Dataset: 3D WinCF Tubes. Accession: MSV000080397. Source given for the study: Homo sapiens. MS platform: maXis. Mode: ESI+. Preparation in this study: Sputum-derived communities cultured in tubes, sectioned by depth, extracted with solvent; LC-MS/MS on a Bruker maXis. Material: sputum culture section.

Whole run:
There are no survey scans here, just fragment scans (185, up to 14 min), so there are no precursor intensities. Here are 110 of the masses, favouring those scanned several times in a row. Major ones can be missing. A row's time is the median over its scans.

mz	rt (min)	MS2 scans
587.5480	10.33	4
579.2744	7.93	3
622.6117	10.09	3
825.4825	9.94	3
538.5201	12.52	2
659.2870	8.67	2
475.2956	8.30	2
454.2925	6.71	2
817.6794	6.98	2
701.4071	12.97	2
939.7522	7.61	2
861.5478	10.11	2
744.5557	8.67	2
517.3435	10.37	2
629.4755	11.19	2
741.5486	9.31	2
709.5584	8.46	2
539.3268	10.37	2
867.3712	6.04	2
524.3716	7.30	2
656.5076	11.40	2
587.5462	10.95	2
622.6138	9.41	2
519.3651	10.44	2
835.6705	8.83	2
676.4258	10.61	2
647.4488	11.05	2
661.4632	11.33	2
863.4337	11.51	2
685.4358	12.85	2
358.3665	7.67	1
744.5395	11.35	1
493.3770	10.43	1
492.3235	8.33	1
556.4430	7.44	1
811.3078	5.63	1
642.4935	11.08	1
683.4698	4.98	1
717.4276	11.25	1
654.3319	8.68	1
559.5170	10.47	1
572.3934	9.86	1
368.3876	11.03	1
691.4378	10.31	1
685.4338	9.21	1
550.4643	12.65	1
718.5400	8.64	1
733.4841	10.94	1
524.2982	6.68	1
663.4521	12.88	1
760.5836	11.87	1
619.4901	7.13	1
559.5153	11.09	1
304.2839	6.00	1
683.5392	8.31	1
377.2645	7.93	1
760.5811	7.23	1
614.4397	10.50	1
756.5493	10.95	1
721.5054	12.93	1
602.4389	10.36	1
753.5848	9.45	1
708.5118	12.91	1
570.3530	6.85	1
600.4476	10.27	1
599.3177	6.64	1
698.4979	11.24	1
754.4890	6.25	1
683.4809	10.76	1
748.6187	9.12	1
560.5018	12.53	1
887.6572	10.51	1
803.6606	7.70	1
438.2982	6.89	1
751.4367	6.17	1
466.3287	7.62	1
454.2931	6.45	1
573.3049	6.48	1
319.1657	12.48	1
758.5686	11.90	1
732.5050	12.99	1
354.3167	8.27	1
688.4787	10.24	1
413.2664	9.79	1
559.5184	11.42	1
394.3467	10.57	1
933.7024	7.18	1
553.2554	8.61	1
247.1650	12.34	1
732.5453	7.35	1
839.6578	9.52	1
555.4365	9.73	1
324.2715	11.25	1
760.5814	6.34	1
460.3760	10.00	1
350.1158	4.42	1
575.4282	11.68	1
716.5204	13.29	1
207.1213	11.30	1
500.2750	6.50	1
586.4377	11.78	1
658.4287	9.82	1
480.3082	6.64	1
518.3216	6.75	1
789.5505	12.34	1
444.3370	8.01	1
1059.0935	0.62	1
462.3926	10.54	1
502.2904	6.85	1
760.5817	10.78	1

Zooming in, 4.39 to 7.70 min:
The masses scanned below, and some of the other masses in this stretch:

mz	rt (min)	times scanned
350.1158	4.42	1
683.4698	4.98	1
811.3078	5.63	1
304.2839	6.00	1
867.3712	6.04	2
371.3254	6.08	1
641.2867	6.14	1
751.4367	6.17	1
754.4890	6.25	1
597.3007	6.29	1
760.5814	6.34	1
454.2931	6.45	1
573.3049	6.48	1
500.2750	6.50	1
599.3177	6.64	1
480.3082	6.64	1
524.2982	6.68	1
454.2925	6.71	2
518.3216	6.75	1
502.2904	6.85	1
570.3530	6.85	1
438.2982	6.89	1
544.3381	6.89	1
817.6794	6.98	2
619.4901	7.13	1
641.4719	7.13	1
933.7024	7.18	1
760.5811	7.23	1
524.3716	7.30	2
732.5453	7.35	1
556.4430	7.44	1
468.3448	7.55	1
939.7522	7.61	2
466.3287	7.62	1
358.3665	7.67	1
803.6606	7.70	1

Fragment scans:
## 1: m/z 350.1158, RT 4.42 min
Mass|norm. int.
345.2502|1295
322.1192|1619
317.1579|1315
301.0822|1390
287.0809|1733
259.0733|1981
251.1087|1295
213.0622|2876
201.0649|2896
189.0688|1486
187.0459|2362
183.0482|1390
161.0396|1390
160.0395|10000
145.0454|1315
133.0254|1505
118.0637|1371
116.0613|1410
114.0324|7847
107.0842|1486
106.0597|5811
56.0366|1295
Tentatively Ampicillin, CC1(C)SC2C(NC(=O)C(N)c3ccccc3)C(=O)N2C1C(=O)O or a related isomer (C16H19N3O4S, [M+H]+). (p = 0.62).
Annotated peaks: 107.0842 C8H11+; 118.0637 C8H8N+; 160.0395 C9H6NO2+; 183.0482 C9H11O2S+; 201.0649 C11H9N2O2+; 251.1087 C14H19O2S+ (loss of C2HN3O2); 259.0733 C10H15N2O4S+ (loss of C6H5N); 322.1192 C15H20N3O3S+ (loss of CO)

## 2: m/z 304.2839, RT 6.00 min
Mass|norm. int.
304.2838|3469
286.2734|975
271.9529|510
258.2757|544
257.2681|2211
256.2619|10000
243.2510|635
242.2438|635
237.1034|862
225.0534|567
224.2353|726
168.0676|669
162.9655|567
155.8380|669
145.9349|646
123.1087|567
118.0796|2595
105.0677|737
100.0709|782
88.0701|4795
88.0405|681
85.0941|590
Ion formula probably C17H38NO3+. (p = 0.80).
Annotated peaks: 224.2353 C15H30N+; 256.2619 C16H34NO+ (loss of CH4O2); 286.2734 C17H36NO2+ (loss of H2O); 304.2838 C17H38NO3+ precursor

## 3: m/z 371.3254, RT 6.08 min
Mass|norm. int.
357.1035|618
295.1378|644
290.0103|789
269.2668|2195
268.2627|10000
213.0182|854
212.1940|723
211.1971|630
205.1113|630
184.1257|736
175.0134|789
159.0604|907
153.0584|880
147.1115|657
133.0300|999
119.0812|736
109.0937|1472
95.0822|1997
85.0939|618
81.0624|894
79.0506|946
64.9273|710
Ion formula probably C21H43N2O3+. (p = 0.86).
Annotated peaks: 119.0812 C4H11N2O2+; 147.1115 C6H15N2O2+; 268.2627 C17H34NO+

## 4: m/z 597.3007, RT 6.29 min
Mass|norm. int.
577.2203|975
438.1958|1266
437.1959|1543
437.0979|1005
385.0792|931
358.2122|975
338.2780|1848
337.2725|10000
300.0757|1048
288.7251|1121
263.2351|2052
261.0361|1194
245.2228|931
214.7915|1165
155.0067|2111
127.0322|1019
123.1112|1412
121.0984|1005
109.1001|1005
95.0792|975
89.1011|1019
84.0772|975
Tentatively the lipid LPI 18:2 (C27H49O12P, [M+H]+). (p = 0.57).
Annotated peaks: 109.1001 C8H13+; 261.0361 C6H14O9P+; 263.2351 C18H31O+; 337.2725 C21H37O3+

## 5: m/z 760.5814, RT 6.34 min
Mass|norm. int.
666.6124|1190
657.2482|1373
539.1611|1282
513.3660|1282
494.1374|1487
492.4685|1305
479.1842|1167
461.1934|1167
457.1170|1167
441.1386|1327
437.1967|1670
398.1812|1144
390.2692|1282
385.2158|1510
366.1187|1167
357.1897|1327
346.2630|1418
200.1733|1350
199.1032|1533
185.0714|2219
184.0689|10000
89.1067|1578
Ion formula probably C42H83NO8P+. Much of the strong signal is not assigned to this ion.

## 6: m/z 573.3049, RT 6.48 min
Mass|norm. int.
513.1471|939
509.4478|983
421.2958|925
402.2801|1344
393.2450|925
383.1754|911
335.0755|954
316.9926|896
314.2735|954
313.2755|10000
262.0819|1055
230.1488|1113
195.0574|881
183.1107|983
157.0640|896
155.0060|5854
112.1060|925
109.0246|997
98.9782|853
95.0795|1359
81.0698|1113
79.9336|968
Ion formula probably C25H50O12P+. This scan alone may not settle the call.

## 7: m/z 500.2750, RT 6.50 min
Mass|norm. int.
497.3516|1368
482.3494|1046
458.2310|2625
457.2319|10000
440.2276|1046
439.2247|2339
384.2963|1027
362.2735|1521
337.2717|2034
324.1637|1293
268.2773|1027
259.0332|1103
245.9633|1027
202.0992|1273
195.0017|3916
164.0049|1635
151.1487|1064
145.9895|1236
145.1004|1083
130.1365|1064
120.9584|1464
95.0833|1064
Probably LPE 18:2, C23H44NO7P, as [M+Na]+. (p = 0.74).
Annotated peaks: 145.1004 C11H13+; 151.1487 C11H19+; 195.0017 C3H9NaO6P+; 259.0332 C8H13NaO6P+; 457.2319 C21H39NaO7P+ (loss of C2H5N)

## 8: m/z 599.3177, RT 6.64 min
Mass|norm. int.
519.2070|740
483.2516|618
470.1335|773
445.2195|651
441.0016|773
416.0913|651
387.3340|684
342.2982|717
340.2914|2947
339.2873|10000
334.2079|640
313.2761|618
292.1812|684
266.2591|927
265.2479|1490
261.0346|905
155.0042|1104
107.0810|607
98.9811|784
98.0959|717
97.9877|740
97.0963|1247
Probably LPI 18:1, C27H51O12P, as [M+H]+. (p = 0.74).
Annotated peaks: 339.2873 C21H39O3+; 445.2195 C18H38O10P+; 483.2516 C25H40O7P+

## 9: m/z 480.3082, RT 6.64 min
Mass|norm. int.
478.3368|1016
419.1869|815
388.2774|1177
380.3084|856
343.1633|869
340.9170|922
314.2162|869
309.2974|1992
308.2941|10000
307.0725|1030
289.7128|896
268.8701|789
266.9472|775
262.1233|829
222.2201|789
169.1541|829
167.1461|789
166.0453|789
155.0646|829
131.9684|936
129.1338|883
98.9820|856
Ion C23H47NO7P+, likely [M+H]+ of C23H46NO7P; structure open. (p = 0.74). Class: Glycerophospholipids.
Ranked candidates for C23H46NO7P [M+H]+: GP-NAE 18:1, CCCCCCCCC=CCCCCCCCC(=O)NCCOP(=O)(O)OCC(O)CO, p=0.36; not listed, p=0.64
Annotated peaks: 222.2201 C15H28N+; 308.2941 C20H38NO+

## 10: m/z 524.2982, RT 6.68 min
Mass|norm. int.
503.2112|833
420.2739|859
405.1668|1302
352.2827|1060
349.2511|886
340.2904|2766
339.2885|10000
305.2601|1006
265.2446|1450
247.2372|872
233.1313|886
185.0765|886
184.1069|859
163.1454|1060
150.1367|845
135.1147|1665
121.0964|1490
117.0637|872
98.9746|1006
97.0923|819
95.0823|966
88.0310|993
Tentatively the lipid LPS 18:1 (C24H46NO9P, [M+H]+). (p = 0.57).
Annotated peaks: 339.2885 C21H39O3+; 349.2511 C18H38O4P+; 352.2827 C21H38NO3+; 420.2739 C24H38NO5+

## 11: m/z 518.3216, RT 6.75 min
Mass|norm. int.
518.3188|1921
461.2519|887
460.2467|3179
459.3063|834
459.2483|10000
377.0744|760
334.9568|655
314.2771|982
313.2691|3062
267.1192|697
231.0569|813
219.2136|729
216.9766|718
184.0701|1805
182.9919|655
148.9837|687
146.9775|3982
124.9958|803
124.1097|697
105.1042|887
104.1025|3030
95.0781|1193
Tentatively the lipid LPC 16:0 (C24H50NO7P, [M+Na]+).

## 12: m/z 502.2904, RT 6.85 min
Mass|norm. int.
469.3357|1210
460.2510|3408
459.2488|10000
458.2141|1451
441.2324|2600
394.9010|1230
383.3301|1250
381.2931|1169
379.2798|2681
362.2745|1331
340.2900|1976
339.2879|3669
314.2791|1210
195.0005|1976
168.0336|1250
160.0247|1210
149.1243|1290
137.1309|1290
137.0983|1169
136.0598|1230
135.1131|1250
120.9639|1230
Probably LPE 18:1, C23H46NO7P, as [M+Na]+. (p = 0.81).
Annotated peaks: 136.0598 C4H10NO4+; 195.0005 C3H9NaO6P+; 314.2791 C20H37NNa+; 379.2798 C21H40NaO4+; 381.2931 C21H42NaO4+; 441.2324 C21H39NaO6P+ (loss of C2H7NO); 459.2488 C21H41NaO7P+ (loss of C2H5N)

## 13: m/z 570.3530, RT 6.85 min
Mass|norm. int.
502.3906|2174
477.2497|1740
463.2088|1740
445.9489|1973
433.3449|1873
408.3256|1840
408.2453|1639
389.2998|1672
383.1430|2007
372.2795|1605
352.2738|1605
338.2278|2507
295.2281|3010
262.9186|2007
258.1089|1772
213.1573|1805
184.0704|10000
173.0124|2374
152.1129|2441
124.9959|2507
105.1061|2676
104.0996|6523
The ion is C30H53NO7P+. This scan alone may not settle the call.

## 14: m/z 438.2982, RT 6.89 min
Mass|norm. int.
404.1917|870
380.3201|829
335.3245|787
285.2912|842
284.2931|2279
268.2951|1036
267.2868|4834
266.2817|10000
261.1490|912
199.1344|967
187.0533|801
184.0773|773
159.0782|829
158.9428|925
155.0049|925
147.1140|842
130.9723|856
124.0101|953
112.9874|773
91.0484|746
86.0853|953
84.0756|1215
Ion formula probably C21H45NO6P+. (p = 0.59).
Ranked candidates for C21H44NO6P [M+H]+: CCCCCCCCCCCCCCCC(O)C(COP(=O)(O)OC)NC(C)=O, p=0.12; not listed, p=0.88
Annotated peaks: 266.2817 C18H36N+; 284.2931 C18H38NO+

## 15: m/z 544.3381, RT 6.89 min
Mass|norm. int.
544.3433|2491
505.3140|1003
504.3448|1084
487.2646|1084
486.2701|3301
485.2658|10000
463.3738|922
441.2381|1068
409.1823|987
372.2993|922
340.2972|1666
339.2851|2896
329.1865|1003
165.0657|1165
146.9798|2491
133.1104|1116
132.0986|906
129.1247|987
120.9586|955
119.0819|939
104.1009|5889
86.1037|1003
Ion formula probably C26H52NNaO7P+. (p = 0.57).
Annotated peaks: 339.2851 C19H40NaO3+; 441.2381 C21H39NaO6P+; 485.2658 C23H43NaO7P+ (loss of C3H9N)

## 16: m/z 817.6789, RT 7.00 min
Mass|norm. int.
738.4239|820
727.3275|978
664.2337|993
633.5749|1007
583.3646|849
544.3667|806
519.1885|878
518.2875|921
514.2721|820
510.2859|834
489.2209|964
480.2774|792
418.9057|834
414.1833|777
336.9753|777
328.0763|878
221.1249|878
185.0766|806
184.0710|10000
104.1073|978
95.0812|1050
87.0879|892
Probably PC O-38:2, C46H90NO7P, as [M+NH4]+. (p = 0.74).
Annotated peaks: 104.1073 C5H14NO+

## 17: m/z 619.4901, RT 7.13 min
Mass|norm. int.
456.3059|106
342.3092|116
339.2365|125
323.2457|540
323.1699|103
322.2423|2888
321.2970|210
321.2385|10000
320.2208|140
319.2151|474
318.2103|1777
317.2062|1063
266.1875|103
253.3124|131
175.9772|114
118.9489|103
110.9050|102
Ion formula probably C36H68NaO6+. (p = 0.82).
Annotated peaks: 317.2062 C18H30NaO3+

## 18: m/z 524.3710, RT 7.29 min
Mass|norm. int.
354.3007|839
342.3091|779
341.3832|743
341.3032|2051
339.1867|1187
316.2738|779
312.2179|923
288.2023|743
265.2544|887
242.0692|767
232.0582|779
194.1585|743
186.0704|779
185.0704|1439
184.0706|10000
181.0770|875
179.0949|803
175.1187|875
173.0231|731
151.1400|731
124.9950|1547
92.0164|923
Ion formula probably C26H55NO7P+.

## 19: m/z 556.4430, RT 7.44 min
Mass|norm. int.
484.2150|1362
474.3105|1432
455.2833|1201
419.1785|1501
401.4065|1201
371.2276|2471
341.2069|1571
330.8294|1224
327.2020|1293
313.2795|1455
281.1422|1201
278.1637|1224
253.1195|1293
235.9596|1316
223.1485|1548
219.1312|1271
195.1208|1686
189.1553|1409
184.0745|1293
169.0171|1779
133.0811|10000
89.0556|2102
Ion C28H62NO9+, likely [M+NH4]+ of C28H58O9; structure open. Much of the strong signal is not assigned to this ion.

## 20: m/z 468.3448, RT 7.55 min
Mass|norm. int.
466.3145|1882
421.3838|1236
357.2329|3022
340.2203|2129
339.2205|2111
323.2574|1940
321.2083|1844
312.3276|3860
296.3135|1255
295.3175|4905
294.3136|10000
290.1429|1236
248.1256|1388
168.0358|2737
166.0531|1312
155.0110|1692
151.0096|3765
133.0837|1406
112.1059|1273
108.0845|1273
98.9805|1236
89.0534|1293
Ion formula probably C23H51NO6P+. This scan alone may not settle the call. Much of the strong signal is not assigned to this ion.

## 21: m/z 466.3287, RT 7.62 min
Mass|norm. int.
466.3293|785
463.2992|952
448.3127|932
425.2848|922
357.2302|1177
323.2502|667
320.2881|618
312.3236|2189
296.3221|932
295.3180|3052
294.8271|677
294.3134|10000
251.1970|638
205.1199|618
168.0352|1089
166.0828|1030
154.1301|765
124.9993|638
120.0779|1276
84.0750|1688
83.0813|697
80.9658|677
Tentatively the lipid LPE O-18:1 (C23H48NO6P, [M+H]+). (p = 0.57).
Annotated peaks: 124.9993 C2H6O4P+; 205.1199 C13H17O2+; 294.3134 C20H40N+; 312.3236 C20H42NO+; 466.3293 C23H49NO6P+ precursor

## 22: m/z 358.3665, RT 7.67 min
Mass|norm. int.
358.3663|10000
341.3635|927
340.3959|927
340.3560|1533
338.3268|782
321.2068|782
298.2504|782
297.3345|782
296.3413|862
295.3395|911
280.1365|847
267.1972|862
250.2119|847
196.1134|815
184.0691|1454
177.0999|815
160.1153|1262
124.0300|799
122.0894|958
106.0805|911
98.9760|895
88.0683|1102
Ion formula probably C22H48NO2+. This scan alone may not settle the call.

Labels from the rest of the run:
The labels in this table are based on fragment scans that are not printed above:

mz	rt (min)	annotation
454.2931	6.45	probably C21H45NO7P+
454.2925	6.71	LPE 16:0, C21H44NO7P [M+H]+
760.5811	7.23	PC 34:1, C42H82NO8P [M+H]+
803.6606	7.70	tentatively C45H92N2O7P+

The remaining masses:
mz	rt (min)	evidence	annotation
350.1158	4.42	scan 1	tentatively Ampicillin or an isomer, C16H19N3O4S [M+H]+
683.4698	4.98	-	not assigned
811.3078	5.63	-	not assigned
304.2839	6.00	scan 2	tentatively C17H38NO3+
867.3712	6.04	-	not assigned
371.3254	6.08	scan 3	tentatively C21H43N2O3+
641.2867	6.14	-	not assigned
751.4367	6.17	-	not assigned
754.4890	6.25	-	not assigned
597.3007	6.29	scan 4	tentatively LPI 18:2, C27H49O12P [M+H]+
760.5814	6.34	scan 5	tentatively C42H83NO8P+ (the spectrum may be mixed)
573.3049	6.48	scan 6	tentatively C25H50O12P+
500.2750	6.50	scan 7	likely LPE 18:2, C23H44NO7P [M+Na]+
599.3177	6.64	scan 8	likely LPI 18:1, C27H51O12P [M+H]+
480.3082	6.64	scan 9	probably C23H46NO7P [M+H]+
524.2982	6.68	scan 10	tentatively LPS 18:1, C24H46NO9P [M+H]+
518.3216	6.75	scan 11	tentatively LPC 16:0, C24H50NO7P [M+Na]+
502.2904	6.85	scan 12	likely LPE 18:1, C23H46NO7P [M+Na]+
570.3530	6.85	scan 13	probably C30H53NO7P+
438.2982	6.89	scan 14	tentatively C21H45NO6P+
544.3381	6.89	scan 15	tentatively C26H52NNaO7P+
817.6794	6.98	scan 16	likely PC O-38:2, C46H90NO7P [M+NH4]+
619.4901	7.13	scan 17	tentatively C36H68NaO6+
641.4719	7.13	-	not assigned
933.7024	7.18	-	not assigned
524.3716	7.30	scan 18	tentatively C26H55NO7P+
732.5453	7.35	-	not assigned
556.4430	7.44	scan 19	probably C28H58O9 [M+NH4]+ (the spectrum may be mixed)
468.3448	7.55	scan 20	tentatively C23H51NO6P+ (the spectrum may be mixed)
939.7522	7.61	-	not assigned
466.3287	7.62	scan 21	tentatively LPE O-18:1, C23H48NO6P [M+H]+
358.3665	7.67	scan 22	tentatively C22H48NO2+